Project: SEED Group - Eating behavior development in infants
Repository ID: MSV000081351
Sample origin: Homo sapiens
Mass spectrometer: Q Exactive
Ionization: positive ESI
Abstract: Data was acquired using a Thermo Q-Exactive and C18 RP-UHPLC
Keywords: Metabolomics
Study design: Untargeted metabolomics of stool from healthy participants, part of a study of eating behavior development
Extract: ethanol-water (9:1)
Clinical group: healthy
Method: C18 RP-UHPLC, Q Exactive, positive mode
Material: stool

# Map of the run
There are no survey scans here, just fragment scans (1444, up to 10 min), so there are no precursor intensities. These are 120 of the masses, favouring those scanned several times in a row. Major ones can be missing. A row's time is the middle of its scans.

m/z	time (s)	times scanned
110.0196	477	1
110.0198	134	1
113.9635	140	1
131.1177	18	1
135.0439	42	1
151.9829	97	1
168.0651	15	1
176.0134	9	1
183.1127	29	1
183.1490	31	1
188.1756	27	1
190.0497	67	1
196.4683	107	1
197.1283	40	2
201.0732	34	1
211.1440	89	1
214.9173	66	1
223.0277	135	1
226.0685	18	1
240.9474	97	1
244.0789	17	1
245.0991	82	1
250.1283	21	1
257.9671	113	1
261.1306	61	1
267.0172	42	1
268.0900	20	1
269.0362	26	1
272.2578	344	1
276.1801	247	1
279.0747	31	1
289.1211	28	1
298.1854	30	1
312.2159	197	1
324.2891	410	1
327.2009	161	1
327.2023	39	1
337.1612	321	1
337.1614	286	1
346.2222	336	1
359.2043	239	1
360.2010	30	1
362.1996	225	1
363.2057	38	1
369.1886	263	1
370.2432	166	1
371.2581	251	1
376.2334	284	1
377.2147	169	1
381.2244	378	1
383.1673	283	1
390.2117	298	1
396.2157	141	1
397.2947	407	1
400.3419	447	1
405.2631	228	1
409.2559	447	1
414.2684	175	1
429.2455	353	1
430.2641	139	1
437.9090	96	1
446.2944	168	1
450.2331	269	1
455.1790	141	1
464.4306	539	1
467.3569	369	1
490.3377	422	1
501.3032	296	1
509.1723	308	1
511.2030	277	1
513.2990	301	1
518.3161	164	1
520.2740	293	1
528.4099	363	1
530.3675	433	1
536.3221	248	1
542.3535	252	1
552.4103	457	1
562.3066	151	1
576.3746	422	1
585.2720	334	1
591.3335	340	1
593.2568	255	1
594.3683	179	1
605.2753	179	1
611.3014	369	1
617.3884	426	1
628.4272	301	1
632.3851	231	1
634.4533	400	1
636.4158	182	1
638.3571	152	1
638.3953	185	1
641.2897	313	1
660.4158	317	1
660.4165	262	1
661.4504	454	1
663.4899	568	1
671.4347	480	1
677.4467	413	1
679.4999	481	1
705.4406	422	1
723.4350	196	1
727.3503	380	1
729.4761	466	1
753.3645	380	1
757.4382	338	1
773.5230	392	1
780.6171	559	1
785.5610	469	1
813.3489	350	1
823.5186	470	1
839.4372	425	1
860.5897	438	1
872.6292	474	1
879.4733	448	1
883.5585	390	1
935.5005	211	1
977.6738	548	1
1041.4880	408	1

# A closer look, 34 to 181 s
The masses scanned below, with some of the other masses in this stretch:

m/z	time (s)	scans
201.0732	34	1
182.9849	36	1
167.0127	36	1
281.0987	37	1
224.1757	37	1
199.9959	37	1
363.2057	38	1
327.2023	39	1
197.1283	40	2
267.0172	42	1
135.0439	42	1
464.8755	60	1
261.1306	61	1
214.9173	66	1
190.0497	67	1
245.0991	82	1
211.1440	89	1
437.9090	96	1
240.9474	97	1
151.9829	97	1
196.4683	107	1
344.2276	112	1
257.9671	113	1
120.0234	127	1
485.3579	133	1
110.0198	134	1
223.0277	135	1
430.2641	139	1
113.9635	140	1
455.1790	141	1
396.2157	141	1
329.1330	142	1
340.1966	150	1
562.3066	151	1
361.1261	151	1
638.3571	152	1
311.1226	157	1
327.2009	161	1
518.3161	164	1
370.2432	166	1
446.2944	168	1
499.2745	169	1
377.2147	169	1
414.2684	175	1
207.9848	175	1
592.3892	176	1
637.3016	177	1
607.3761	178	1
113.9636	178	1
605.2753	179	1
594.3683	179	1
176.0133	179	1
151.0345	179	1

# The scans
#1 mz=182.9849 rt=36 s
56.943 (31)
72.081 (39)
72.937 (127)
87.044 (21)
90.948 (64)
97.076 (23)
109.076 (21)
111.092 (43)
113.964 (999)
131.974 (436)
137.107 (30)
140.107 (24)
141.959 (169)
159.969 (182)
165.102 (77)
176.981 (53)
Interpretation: Reads as inorganic or metal-containing ion.

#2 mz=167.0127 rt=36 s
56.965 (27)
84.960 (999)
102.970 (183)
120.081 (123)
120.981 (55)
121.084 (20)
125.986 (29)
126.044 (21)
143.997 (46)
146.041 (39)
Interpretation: Reads as calcium adduct ion (CaC5H7N2O2+).

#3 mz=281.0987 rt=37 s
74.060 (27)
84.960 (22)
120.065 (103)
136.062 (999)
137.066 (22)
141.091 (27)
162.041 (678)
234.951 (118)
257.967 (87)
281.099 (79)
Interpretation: [M+H]+ of C10H12N6O4; best candidate, uncertain: 3-hydroxy-2-(7H-purin-6-ylcarbamoylamino)butanoic acid, CC(O)C(NC(=O)Nc1ncnc2nc[nH]c12)C(=O)O.
Possible structures for C10H12N6O4 [M+H]+ (probability): 3-hydroxy-2-(7H-purin-6-ylcarbamoylamino)butanoic acid, CC(O)C(NC(=O)Nc1ncnc2nc[nH]c12)C(=O)O: 0.51; none of these: 0.49
Peaks: 120.065 C4H10NO3+; 136.062 C5H6N5+; 162.041 C6H4N5O+; 281.099 C10H13N6O4+ precursor

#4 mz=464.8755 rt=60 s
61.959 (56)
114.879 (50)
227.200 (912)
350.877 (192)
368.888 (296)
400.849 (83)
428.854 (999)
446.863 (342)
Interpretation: Reads as inorganic or metal-containing ion.

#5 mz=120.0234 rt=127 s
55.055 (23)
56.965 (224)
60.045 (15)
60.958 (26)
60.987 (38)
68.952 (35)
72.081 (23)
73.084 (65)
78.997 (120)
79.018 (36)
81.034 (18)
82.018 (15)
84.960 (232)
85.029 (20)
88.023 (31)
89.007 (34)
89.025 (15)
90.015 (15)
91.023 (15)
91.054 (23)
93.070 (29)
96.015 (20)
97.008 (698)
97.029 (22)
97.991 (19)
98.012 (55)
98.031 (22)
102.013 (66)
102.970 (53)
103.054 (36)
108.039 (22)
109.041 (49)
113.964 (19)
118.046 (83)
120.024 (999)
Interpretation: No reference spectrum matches. No formula scored well.

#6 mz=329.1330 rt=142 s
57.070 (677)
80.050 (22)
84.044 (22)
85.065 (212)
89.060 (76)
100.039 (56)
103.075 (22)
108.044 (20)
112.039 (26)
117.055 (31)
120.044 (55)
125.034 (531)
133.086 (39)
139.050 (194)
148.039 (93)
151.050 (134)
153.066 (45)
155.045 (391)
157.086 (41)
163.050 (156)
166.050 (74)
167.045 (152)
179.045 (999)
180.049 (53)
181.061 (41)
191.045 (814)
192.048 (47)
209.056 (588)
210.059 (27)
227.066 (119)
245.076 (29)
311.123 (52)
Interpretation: Ion C14H21N2O7+, likely [M+H]+ of C14H20N2O7; structure open.
Peaks: 57.070 C4H9+; 85.065 C5H9O+; 89.060 C4H9O2+; 100.039 C4H6NO2+; 120.044 C7H6NO+; 125.034 C5H5N2O2+; 139.050 C6H7N2O2+; 148.039 C8H6NO2+; 151.050 C7H7N2O2+; 153.066 C7H9N2O2+; 155.045 C6H7N2O3+; 157.086 C8H13O3+; 163.050 C8H7N2O2+; 166.050 C8H8NO3+; 167.045 C7H7N2O3+; 179.045 C8H7N2O3+; 181.061 C8H9N2O3+; 209.056 C9H9N2O4+; 227.066 C9H11N2O5+; 311.123 C14H19N2O6+

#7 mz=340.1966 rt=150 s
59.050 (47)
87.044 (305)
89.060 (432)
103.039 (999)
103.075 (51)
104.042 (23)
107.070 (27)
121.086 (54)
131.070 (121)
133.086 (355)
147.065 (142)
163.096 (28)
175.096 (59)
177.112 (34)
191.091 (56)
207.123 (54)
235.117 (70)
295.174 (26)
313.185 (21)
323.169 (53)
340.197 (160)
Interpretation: [M+NH4]+ of C14H26O8; best candidate, uncertain: 1,4,7,10,13,16,19-heptaoxacyclohenicosan-2-one, O=C1COCCOCCOCCOCCOCCOCCO1.
Possible structures for C14H26O8 [M+NH4]+ (probability): 1,4,7,10,13,16,19-heptaoxacyclohenicosan-2-one, O=C1COCCOCCOCCOCCOCCOCCO1: 0.64; none of these: 0.36
Peaks: 59.050 C3H7O+; 87.044 C4H7O2+; 89.060 C4H9O2+; 103.039 C4H7O3+; 103.075 C5H11O2+; 121.086 C5H13O3+; 131.070 C6H11O3+; 147.065 C6H11O4+; 175.096 C8H15O4+; 191.091 C8H15O5+; 207.123 C9H19O5+; 235.117 C10H19O6+; 323.169 C14H27O8+; 340.197 C14H30NO8+ precursor

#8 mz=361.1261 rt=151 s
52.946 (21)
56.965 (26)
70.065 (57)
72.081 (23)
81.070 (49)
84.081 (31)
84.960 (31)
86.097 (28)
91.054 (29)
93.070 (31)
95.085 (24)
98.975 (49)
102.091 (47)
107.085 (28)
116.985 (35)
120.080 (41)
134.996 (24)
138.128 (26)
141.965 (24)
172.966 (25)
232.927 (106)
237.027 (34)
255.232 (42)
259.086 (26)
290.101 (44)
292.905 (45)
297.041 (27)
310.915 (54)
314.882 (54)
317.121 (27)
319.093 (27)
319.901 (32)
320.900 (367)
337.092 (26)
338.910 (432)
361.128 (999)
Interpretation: Appears at about the same time as scan 7, and together they fit one molecule, C14H26O8, as [M+NH4]+ there and [M+K]+ here. Without that clue: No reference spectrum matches. No formula scored well. Small ions: 138.128 C9H16N+, 120.080 C8H10N+, 95.085 C7H11+, 93.070 C7H9+, 91.054 C7H7+, 86.097 C5H12N+, 84.081 C5H10N+, 81.070 C6H9+, 72.081 C4H10N+, 70.065 C4H8N+.

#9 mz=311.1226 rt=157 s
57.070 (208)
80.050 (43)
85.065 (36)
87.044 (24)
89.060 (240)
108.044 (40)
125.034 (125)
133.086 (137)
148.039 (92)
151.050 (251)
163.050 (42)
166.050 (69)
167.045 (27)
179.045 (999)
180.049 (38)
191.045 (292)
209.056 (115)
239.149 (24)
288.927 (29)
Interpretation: Ion formula C14H19N2O6+; adduct and structure open.
Peaks: 57.070 C4H9+; 80.050 C5H6N+; 89.060 C4H9O2+; 108.044 C6H6NO+; 125.034 C5H5N2O2+; 148.039 C8H6NO2+; 151.050 C7H7N2O2+; 163.050 C8H7N2O2+; 166.050 C8H8NO3+; 179.045 C8H7N2O3+; 191.045 C9H7N2O3+; 209.056 C9H9N2O4+

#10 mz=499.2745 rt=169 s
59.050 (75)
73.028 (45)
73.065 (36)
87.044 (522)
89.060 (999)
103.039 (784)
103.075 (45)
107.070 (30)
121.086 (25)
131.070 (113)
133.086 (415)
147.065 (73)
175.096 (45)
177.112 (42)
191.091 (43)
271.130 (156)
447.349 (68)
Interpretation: Ion C22H43O12+, likely [M+H]+ of C22H42O12; structure open.
Possible structures for C22H42O12 [M+H]+ (probability): O=C1COCCOCCOCCOCCOCCOCCOCCOCCOCCOCCO1 (in silico): 0.15; CC(C)(C)OC(=O)COCCOCCOCCOCCOCCOCCOCCOCC(=O)O: 0.07; none of these: 0.78
Peaks: 59.050 C3H7O+; 73.028 C3H5O2+; 87.044 C4H7O2+; 89.060 C4H9O2+; 103.039 C4H7O3+; 103.075 C5H11O2+; 131.070 C6H11O3+; 147.065 C6H11O4+; 175.096 C8H15O4+; 177.112 C8H17O4+; 191.091 C8H15O5+

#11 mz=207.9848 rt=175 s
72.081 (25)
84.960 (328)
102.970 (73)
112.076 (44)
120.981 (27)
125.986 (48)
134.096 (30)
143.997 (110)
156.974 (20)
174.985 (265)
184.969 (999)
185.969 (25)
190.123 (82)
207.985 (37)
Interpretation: Reads as inorganic or metal-containing ion.

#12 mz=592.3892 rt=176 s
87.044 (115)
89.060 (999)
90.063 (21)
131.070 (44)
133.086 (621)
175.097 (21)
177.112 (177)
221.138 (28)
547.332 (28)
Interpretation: Ion C26H58NO13+, likely [M+NH4]+ of C26H54O13; structure open.
Possible structures for C26H54O13 [M+NH4]+ (probability): CCOCCOCCOCCOCCOCCOCCOCCOCCOCCOCCOCCOCCO: 0.43; OCCOCCOCCOCCOCCOCCCCOCCOCCOCCOCCOCCOCCO: 0.05; none of these: 0.52
Peaks: 87.044 C4H7O2+; 89.060 C4H9O2+; 131.070 C6H11O3+; 177.112 C8H17O4+

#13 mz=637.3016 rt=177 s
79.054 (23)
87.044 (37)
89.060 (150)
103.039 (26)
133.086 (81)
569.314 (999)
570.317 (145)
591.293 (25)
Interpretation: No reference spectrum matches. Ranked ion formulas (unconfirmed): C33H49O10S+ 0.19. Small ions: 89.060 C4H9O2+. Commonly read as 89.060 (polyethylene glycol unit), though other structures fit.

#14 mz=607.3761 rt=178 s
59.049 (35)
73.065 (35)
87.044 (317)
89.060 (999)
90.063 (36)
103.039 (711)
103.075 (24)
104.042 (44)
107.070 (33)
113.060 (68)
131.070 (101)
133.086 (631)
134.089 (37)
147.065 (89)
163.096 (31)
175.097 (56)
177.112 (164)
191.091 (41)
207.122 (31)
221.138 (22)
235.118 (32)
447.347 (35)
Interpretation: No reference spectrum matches. Ranked ion formulas (unconfirmed): C34H56O7P+ 0.47. Small ions: 131.070 C6H11O3+, 113.060 C6H9O2+, 103.039 C4H7O3+, 89.060 C4H9O2+, 87.044 C4H7O2+. Commonly read as 89.060 (polyethylene glycol unit), though other structures fit.

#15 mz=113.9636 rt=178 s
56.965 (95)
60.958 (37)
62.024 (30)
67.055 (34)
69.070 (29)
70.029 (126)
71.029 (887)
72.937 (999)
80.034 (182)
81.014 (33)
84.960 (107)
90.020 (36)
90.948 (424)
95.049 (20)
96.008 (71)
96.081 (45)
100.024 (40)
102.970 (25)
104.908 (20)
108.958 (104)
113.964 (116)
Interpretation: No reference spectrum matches. No formula scored well.

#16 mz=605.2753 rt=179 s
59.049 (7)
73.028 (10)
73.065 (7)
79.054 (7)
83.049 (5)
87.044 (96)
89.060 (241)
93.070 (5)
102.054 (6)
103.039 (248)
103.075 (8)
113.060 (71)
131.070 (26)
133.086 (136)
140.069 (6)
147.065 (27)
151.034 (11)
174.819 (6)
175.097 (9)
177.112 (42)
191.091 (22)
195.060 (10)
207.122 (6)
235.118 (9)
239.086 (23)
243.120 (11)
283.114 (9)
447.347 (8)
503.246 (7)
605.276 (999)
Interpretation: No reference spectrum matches. Ranked ion formulas (unconfirmed): C23H45N2O16+ 0.77. Assuming C23H45N2O16+: fragment formulas: 191.091 C8H15O5+, 177.112 C8H17O4+, 151.034 C3H7N2O5+, 147.065 C6H11O4+, 131.070 C6H11O3+, 113.060 C6H9O2+, 103.039 C4H7O3+, 89.060 C4H9O2+, 87.044 C4H7O2+.

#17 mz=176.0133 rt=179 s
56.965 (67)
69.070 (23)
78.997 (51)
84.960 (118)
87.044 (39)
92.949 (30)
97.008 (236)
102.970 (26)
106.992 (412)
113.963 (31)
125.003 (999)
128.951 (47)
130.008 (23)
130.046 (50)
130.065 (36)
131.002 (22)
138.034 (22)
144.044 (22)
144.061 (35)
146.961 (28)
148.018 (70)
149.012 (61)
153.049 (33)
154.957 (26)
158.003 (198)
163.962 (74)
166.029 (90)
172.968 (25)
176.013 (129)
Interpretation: Reads as calcium adduct ion (CaC6H6N3O+).

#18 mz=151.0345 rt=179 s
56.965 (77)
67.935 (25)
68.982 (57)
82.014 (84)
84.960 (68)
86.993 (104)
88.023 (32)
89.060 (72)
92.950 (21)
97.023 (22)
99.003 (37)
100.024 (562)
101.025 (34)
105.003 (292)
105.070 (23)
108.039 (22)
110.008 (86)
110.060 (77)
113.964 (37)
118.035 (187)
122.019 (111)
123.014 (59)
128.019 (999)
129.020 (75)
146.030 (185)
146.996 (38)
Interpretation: Reads as magnesium adduct ion (MgC5H7N2O2+). A better scan would help confirm this.

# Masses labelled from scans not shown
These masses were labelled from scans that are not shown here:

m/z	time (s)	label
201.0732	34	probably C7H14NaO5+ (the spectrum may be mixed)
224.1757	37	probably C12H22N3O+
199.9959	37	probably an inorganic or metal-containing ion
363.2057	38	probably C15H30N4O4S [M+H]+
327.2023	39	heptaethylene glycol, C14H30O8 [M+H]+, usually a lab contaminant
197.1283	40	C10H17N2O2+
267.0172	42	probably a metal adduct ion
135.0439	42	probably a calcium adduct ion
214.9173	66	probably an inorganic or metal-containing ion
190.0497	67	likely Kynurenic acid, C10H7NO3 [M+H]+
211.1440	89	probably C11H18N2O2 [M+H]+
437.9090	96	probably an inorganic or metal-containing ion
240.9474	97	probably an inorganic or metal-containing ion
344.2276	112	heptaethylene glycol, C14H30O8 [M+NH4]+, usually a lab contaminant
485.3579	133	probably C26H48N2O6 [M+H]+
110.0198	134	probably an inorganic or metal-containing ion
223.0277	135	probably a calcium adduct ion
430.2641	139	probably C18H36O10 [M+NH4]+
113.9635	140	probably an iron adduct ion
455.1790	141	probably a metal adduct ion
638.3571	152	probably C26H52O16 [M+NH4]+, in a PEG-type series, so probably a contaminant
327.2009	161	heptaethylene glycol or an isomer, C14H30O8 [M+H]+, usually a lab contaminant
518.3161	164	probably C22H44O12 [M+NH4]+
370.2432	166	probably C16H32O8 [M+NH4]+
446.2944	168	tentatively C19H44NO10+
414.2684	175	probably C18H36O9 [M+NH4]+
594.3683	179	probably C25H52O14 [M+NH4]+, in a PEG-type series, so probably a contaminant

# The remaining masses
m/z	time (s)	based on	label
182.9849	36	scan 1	probably an inorganic or metal-containing ion
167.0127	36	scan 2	probably a calcium adduct ion
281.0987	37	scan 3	tentatively 3-hydroxy-2-(7H-purin-6-ylcarbamoylamino)butanoic acid, C10H12N6O4 [M+H]+
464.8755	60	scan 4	probably an inorganic or metal-containing ion
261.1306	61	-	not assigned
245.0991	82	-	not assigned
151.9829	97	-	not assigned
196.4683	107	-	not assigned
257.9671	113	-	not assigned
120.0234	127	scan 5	not assigned
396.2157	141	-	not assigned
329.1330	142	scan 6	probably C14H20N2O7 [M+H]+
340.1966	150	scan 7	tentatively 1,4,7,10,13,16,19-heptaoxacyclohenicosan-2-one, C14H26O8 [M+NH4]+, usually a lab contaminant
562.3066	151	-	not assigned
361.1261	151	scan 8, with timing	probably [M+K]+ of the molecule that gives 340.1966 (C14H26O8), usually a lab contaminant
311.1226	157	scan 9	C14H19N2O6+
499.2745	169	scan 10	probably C22H42O12 [M+H]+
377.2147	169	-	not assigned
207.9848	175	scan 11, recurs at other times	probably an inorganic or metal-containing ion (perhaps background, or a peak's tail)
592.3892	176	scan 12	probably C26H54O13 [M+NH4]+, in a PEG-type series, so probably a contaminant
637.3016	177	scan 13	not assigned
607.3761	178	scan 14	not assigned
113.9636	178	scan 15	not assigned
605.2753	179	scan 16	not assigned
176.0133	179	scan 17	probably a calcium adduct ion
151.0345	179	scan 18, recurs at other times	probably a magnesium adduct ion (perhaps background, or a peak's tail)

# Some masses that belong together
- At 150 s, 2 masses probably come from one molecule, tentatively 1,4,7,10,13,16,19-heptaoxacyclohenicosan-2-one (C14H26O8), usually a lab contaminant: 340.1966 [M+NH4]+ and 361.1261 [M+K]+.